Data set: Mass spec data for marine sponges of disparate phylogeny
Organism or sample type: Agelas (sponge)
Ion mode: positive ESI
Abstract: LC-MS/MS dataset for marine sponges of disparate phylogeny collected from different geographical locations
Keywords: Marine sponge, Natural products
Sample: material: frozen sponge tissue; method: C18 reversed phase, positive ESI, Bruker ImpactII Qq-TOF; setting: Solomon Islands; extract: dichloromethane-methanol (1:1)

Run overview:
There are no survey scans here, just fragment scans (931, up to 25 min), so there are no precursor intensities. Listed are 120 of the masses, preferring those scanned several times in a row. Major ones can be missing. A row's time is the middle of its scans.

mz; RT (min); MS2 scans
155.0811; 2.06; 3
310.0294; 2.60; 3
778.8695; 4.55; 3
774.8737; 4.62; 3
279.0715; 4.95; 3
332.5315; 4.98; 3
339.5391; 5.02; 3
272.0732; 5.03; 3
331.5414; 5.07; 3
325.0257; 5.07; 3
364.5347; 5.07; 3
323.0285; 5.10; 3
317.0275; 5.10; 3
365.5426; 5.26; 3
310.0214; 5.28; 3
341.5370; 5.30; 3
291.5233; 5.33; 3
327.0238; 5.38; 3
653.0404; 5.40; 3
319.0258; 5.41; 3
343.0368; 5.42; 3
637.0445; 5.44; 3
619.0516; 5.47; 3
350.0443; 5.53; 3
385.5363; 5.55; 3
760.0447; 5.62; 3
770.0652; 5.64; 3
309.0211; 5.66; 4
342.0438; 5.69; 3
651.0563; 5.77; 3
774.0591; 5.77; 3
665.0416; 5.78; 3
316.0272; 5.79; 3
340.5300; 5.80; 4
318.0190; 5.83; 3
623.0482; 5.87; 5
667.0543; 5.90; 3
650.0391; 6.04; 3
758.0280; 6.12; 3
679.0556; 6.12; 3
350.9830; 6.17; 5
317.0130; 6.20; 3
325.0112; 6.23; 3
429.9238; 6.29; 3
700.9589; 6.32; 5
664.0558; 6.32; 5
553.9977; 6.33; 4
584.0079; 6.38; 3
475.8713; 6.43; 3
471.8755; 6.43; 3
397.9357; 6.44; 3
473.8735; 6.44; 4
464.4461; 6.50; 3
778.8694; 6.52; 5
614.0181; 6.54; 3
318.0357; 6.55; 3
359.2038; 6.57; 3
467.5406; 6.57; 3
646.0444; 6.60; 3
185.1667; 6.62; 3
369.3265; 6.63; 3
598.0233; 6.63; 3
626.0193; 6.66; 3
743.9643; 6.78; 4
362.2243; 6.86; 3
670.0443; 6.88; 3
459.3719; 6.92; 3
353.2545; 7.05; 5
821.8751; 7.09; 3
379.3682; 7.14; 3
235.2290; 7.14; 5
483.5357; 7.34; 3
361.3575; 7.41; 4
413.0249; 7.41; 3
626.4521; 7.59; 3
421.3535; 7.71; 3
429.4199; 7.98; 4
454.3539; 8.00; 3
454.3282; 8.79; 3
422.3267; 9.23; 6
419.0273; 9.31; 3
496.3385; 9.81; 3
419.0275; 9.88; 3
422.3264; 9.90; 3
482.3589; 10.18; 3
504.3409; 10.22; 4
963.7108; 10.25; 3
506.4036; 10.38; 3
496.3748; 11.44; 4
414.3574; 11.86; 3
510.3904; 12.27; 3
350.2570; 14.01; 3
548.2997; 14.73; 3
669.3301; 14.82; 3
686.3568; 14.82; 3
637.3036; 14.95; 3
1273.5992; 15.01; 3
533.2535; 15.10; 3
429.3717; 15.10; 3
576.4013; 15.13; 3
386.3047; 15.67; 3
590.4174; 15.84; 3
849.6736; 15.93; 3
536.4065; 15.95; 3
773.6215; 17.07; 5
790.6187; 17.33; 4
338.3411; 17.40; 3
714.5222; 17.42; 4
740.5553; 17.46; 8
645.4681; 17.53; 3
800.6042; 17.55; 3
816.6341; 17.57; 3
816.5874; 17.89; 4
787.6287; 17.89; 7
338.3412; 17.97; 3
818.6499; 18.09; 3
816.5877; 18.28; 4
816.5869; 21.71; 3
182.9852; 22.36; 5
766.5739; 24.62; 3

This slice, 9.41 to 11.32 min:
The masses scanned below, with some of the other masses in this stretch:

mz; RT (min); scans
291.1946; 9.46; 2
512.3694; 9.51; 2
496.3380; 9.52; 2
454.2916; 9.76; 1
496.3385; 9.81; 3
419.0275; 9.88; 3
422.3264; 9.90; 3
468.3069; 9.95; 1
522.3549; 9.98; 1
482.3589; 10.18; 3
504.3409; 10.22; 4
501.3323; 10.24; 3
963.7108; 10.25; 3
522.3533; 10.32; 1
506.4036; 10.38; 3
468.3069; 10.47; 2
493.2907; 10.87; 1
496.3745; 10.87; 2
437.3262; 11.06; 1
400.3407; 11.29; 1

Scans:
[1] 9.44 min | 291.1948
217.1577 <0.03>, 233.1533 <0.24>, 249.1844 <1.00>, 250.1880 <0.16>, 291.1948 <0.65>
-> The ion is C18H27O3+. Confidence 1.00.
Ranked candidates: COC(=O)CC(O)c1cc(C(C)(C)C)c(O)c(C(C)(C)C)c1 as [M+H-H2O]+, p=0.08; 1-(3,5-ditert-butyl-4-hydroxyphenyl)butane-1,3-dione, CC(=O)CC(=O)c1cc(C(C)(C)C)c(O)c(C(C)(C)C)c1 as [M+H]+, p=0.05; none of these, p=0.87
Assigned peaks: m/z 291.1948 C18H27O3+ precursor; m/z 249.1844 C16H25O2+ loss of C2H2O; m/z 233.1533 C15H21O2+ loss of C3H6O

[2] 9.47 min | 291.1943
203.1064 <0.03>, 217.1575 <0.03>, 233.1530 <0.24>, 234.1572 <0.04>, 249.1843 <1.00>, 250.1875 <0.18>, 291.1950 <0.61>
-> The ion is C18H27O3+. Confidence 1.00.
Ranked candidates: COC(=O)CC(O)c1cc(C(C)(C)C)c(O)c(C(C)(C)C)c1 as [M+H-H2O]+, p=0.08; 1-(3,5-ditert-butyl-4-hydroxyphenyl)butane-1,3-dione, CC(=O)CC(=O)c1cc(C(C)(C)C)c(O)c(C(C)(C)C)c1 as [M+H]+, p=0.05; none of these, p=0.87
Assigned peaks: m/z 291.1950 C18H27O3+ precursor; m/z 249.1843 C16H25O2+ loss of C2H2O; m/z 233.1530 C15H21O2+ loss of C3H6O

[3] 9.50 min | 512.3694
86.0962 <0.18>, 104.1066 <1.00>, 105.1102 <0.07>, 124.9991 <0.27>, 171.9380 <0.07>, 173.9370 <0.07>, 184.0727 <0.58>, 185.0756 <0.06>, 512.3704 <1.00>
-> The ion is C25H55NO7P+. Confidence 0.99. Likely class: Glycerophospholipids.
Assigned peaks: m/z 512.3704 C25H55NO7P+ precursor; m/z 184.0727 C5H15NO4P+; m/z 124.9991 C2H6O4P+; m/z 104.1066 C5H14NO+; m/z 86.0962 C5H12N+

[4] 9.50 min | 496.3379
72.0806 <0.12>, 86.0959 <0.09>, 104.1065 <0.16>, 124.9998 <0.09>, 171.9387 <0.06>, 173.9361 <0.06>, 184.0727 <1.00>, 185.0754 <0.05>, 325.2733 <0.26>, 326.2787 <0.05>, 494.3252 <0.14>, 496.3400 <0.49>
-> Fragments are those of a lysophosphatidylcholine. Mass fits LPC 16:0, C24H50NO7P, as [M+H]+.
Assigned peaks: m/z 496.3400 C24H51NO7P+ precursor; m/z 325.2733 C20H37O3+; m/z 184.0727 C5H15NO4P+; m/z 124.9998 C2H6O4P+; m/z 104.1065 C5H14NO+; m/z 86.0959 C5H12N+; m/z 72.0806 C4H10N+

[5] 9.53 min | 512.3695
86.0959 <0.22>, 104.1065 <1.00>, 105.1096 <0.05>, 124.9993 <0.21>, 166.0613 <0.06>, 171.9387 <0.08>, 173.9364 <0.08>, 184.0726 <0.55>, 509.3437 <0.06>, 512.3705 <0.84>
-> Ion C25H55NO7P+, likely [M+H]+ of C25H54NO7P; structure open. Confidence 0.97.
Ranked candidates for C25H54NO7P [M+H]+: 1-O-(2-methoxyhexadecyl)-glycerol-3-phosphocholine, CCCCCCCCCCCCCCC(COCC(O)COP(=O)([O-])OCC[N+](C)(C)C)OC, p=0.47; none of these, p=0.53
Assigned peaks: m/z 512.3705 C25H55NO7P+ precursor; m/z 184.0726 C5H15NO4P+; m/z 124.9993 C2H6O4P+; m/z 104.1065 C5H14NO+; m/z 86.0959 C5H12N+

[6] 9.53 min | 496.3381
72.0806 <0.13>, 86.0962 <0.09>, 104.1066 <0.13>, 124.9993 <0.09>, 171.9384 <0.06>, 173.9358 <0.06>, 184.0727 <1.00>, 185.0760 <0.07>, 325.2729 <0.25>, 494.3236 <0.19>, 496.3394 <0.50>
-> Lipid: LPC 16:0 (C24H50NO7P, [M+H]+).
Assigned peaks: m/z 496.3394 C24H51NO7P+ precursor; m/z 325.2729 C20H37O3+; m/z 184.0727 C5H15NO4P+; m/z 124.9993 C2H6O4P+; m/z 104.1066 C5H14NO+; m/z 86.0962 C5H12N+; m/z 72.0806 C4H10N+

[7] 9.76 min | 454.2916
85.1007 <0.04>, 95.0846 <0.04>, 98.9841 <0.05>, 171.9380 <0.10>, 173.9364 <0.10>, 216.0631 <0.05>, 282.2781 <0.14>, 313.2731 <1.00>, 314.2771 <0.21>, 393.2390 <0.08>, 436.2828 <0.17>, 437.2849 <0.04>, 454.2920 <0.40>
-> Level 3: LPE 16:0 | C21H44NO7P | [M+H]+.
Assigned peaks: m/z 454.2920 C21H45NO7P+ precursor; m/z 436.2828 C21H43NO6P+ loss of H2O; m/z 393.2390 C19H38O6P+ loss of C2H7NO; m/z 313.2731 C19H37O3+ loss of C2H8NO4P; m/z 282.2781 C18H36NO+ loss of C3H9O6P; m/z 216.0631 C5H15NO6P+; m/z 98.9841 H4O4P+; m/z 95.0846 C7H11+; m/z 85.1007 C6H13+

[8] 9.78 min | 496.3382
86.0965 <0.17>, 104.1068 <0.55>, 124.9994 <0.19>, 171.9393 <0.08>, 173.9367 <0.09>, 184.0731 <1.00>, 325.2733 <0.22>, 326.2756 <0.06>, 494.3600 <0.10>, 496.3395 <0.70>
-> Lipid: LPC 16:0 (C24H50NO7P, [M+H]+). The spectrum gives chain length, not branching or attachment site.
Assigned peaks: m/z 496.3395 C24H51NO7P+ precursor; m/z 325.2733 C20H37O3+; m/z 184.0731 C5H15NO4P+; m/z 124.9994 C2H6O4P+; m/z 104.1068 C5H14NO+; m/z 86.0965 C5H12N+

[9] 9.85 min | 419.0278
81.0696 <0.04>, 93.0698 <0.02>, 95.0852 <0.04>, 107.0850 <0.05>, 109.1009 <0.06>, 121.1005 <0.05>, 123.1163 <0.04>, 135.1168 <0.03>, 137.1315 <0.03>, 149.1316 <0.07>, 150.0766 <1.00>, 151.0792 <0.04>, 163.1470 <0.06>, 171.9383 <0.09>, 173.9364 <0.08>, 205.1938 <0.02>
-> Small ions: 149.1316 C11H17+, 109.1009 C8H13+, 107.0850 C8H11+.

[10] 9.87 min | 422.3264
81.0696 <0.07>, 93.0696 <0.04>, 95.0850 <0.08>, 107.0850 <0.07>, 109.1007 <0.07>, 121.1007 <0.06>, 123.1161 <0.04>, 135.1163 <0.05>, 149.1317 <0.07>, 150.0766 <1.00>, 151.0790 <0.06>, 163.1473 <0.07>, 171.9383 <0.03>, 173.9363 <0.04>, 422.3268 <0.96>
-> Ion C26H40N5+, likely [M]+ of C26H40N5; structure open. Confidence 0.97.
Ranked candidates for C26H40N5 [M]+: CC(=CC[n+]1cn(C)c2ncnc(N)c21)CCC1(C)C(C)CCC2(C)C(C)=CCCC21, p=0.17; CC(=CCn1c[n+](C)c2ncnc(N)c21)CCC1(C)C2=CCCC(C)(C)C2CCC1C, p=0.13; CC(=CCn1c[n+](C)c2c(N)ncnc21)CCC1(C)C(C)CCC2(C)C(C)=CCCC21, p=0.12; agelasine D, C=C1CCC2C(C)(C)CCCC2(C)C1CCC(C)=CCn1c[n+](C)c2ncnc(N)c21, p=0.07; CC(=CC[N+]1=CN(C)c2nncc(N)c21)CCC1(C)C2=CCCC(C)(C)C2CCC1C, p=0.07; none of these, p=0.44
Assigned peaks: m/z 422.3268 C26H40N5+ precursor; m/z 163.1473 C12H19+; m/z 150.0766 C6H8N5+; m/z 149.1317 C11H17+; m/z 135.1163 C10H15+; m/z 121.1007 C9H13+; m/z 109.1007 C8H13+; m/z 107.0850 C8H11+; m/z 95.0850 C7H11+; m/z 81.0696 C6H9+

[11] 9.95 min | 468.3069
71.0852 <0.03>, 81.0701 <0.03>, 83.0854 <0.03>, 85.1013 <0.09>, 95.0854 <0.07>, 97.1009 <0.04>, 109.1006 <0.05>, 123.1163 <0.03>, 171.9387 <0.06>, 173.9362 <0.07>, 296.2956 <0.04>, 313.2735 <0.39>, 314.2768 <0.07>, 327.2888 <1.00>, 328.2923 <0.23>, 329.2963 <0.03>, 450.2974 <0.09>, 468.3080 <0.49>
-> lysophosphatidylethanolamine; LPE 17:0; C22H46NO7P; [M+H]+.
Assigned peaks: m/z 468.3080 C22H47NO7P+ precursor; m/z 450.2974 C22H45NO6P+ loss of H2O; m/z 327.2888 C20H39O3+ loss of C2H8NO4P; m/z 313.2735 C19H37O3+ loss of C3H10NO4P; m/z 109.1006 C8H13+; m/z 95.0854 C7H11+; m/z 85.1013 C6H13+

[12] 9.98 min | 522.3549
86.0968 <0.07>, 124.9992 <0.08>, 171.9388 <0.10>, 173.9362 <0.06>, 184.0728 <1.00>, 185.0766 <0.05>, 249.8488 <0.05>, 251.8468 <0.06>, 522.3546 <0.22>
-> The ion is C26H53NO7P+. Confidence 1.00. Likely class: Glycerophospholipids.
Assigned peaks: m/z 522.3546 C26H53NO7P+ precursor; m/z 184.0728 C5H15NO4P+; m/z 124.9992 C2H6O4P+; m/z 86.0968 C5H12N+

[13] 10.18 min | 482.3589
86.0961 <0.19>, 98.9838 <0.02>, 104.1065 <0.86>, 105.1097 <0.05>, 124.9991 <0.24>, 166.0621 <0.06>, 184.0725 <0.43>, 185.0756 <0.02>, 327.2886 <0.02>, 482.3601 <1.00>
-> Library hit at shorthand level: LPC O-16:0 | C24H52NO6P | [M+H]+. Belongs to ether lysophosphatidylcholine.
Assigned peaks: m/z 482.3601 C24H53NO6P+ precursor; m/z 184.0725 C5H15NO4P+; m/z 166.0621 C5H13NO3P+; m/z 124.9991 C2H6O4P+; m/z 104.1065 C5H14NO+; m/z 98.9838 H4O4P+; m/z 86.0961 C5H12N+

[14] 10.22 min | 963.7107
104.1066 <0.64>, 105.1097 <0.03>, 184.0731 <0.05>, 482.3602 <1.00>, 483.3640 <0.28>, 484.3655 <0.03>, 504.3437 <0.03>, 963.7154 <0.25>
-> Appears at about the same time as scan 13, and together they fit one molecule, C24H52NO6P, as [M+H]+ there and [2M+H]+ here. The ion is then C48H105N2O12P2+.
Assigned peaks: m/z 963.7154 C48H105N2O12P2+ precursor; m/z 184.0731 C5H15NO4P+; m/z 104.1066 C5H14NO+

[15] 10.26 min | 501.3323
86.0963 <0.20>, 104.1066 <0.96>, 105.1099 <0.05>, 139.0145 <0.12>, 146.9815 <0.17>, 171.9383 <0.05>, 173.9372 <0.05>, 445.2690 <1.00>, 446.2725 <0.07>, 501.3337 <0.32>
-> Losses from the precursor: C4H8 to 445.2690. Small ions: 104.1066 C5H14NO+, 86.0963 C5H12N+. Often a marker: 104.1066 (choline), 86.0963 (leucine or isoleucine immonium); isomers are possible.

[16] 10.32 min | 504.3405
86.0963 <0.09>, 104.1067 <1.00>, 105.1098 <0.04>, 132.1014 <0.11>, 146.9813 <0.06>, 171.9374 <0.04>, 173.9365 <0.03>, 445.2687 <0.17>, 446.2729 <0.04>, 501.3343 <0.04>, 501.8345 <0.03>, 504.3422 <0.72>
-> Elutes with scan 13, and together they fit one molecule, C24H52NO6P, as [M+H]+ there and [M+Na]+ here. A weak lead: LPC O-16:0, C24H52NO6P, [M+Na]+. Confidence 0.57.
Assigned peaks: m/z 504.3422 C24H52NNaO6P+ precursor; m/z 445.2687 C21H43NaO6P+ loss of C3H9N; m/z 146.9813 C2H5NaO4P+; m/z 132.1014 C6H14NO2+; m/z 104.1067 C5H14NO+; m/z 86.0963 C5H12N+

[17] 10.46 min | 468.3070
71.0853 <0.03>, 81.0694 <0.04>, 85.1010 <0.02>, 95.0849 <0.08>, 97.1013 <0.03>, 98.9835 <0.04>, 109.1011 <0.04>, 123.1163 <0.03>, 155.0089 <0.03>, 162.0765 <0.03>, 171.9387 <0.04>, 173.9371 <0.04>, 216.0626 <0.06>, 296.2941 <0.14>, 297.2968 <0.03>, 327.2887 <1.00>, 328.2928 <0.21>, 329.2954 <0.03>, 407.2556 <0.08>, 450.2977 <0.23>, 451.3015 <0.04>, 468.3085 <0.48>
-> [M+H]+ of LPE 17:0, C22H46NO7P (rule-based lipid annotation).
Assigned peaks: m/z 468.3085 C22H47NO7P+ precursor; m/z 450.2977 C22H45NO6P+ loss of H2O; m/z 407.2556 C20H40O6P+ loss of C2H7NO; m/z 327.2887 C20H39O3+ loss of C2H8NO4P; m/z 296.2941 C19H38NO+ loss of C3H9O6P; m/z 216.0626 C5H15NO6P+; m/z 109.1011 C8H13+; m/z 98.9835 H4O4P+; m/z 95.0849 C7H11+

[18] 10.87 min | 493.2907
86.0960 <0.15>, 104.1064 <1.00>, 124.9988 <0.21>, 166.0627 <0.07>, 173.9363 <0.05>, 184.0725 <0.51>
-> Small ions: 104.1064 C5H14NO+, 86.0960 C5H12N+. Often a marker: 104.1064 (choline); isomers are possible.

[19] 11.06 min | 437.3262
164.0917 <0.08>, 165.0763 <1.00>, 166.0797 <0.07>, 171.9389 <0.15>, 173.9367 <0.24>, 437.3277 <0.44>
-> Formula candidates: C27H41N4O+, score 0.10.

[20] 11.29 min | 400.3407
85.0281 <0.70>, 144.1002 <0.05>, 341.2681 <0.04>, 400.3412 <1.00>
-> The ion is C23H46NO4+. Confidence 1.00.
Assigned peaks: m/z 400.3412 C23H46NO4+ precursor; m/z 341.2681 C20H37O4+ loss of C3H9N; m/z 85.0281 C4H5O2+

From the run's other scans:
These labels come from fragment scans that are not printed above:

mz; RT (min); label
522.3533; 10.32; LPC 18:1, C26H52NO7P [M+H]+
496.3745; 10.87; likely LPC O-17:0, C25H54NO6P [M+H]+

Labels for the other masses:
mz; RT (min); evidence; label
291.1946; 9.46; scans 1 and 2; C18H27O3+
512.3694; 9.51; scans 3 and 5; probably C25H54NO7P [M+H]+
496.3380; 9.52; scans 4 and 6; LPC 16:0, C24H50NO7P [M+H]+
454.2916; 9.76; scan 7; LPE 16:0, C21H44NO7P [M+H]+
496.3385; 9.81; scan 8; LPC 16:0, C24H50NO7P [M+H]+
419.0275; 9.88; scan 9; unlabelled
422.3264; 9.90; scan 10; probably C26H40N5 [M]+
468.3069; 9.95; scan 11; LPE 17:0, C22H46NO7P [M+H]+
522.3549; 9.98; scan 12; C26H53NO7P+
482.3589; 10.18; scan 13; putatively LPC O-16:0, C24H52NO6P [M+H]+
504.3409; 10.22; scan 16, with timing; probably [M+Na]+ of the molecule that gives 482.3589 (putatively LPC O-16:0)
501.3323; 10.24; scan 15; unlabelled
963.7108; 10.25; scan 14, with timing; probably [2M+H]+ of the molecule that gives 482.3589 (putatively LPC O-16:0)
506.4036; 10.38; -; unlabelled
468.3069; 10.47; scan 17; LPE 17:0, C22H46NO7P [M+H]+
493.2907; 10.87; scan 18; unlabelled
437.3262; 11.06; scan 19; unlabelled
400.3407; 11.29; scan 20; C23H46NO4+

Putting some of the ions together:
- At 10.18 min, 3 masses probably come from one molecule, putatively LPC O-16:0 (C24H52NO6P): 482.3589 [M+H]+, 504.3409 [M+Na]+ and 963.7108 [2M+H]+.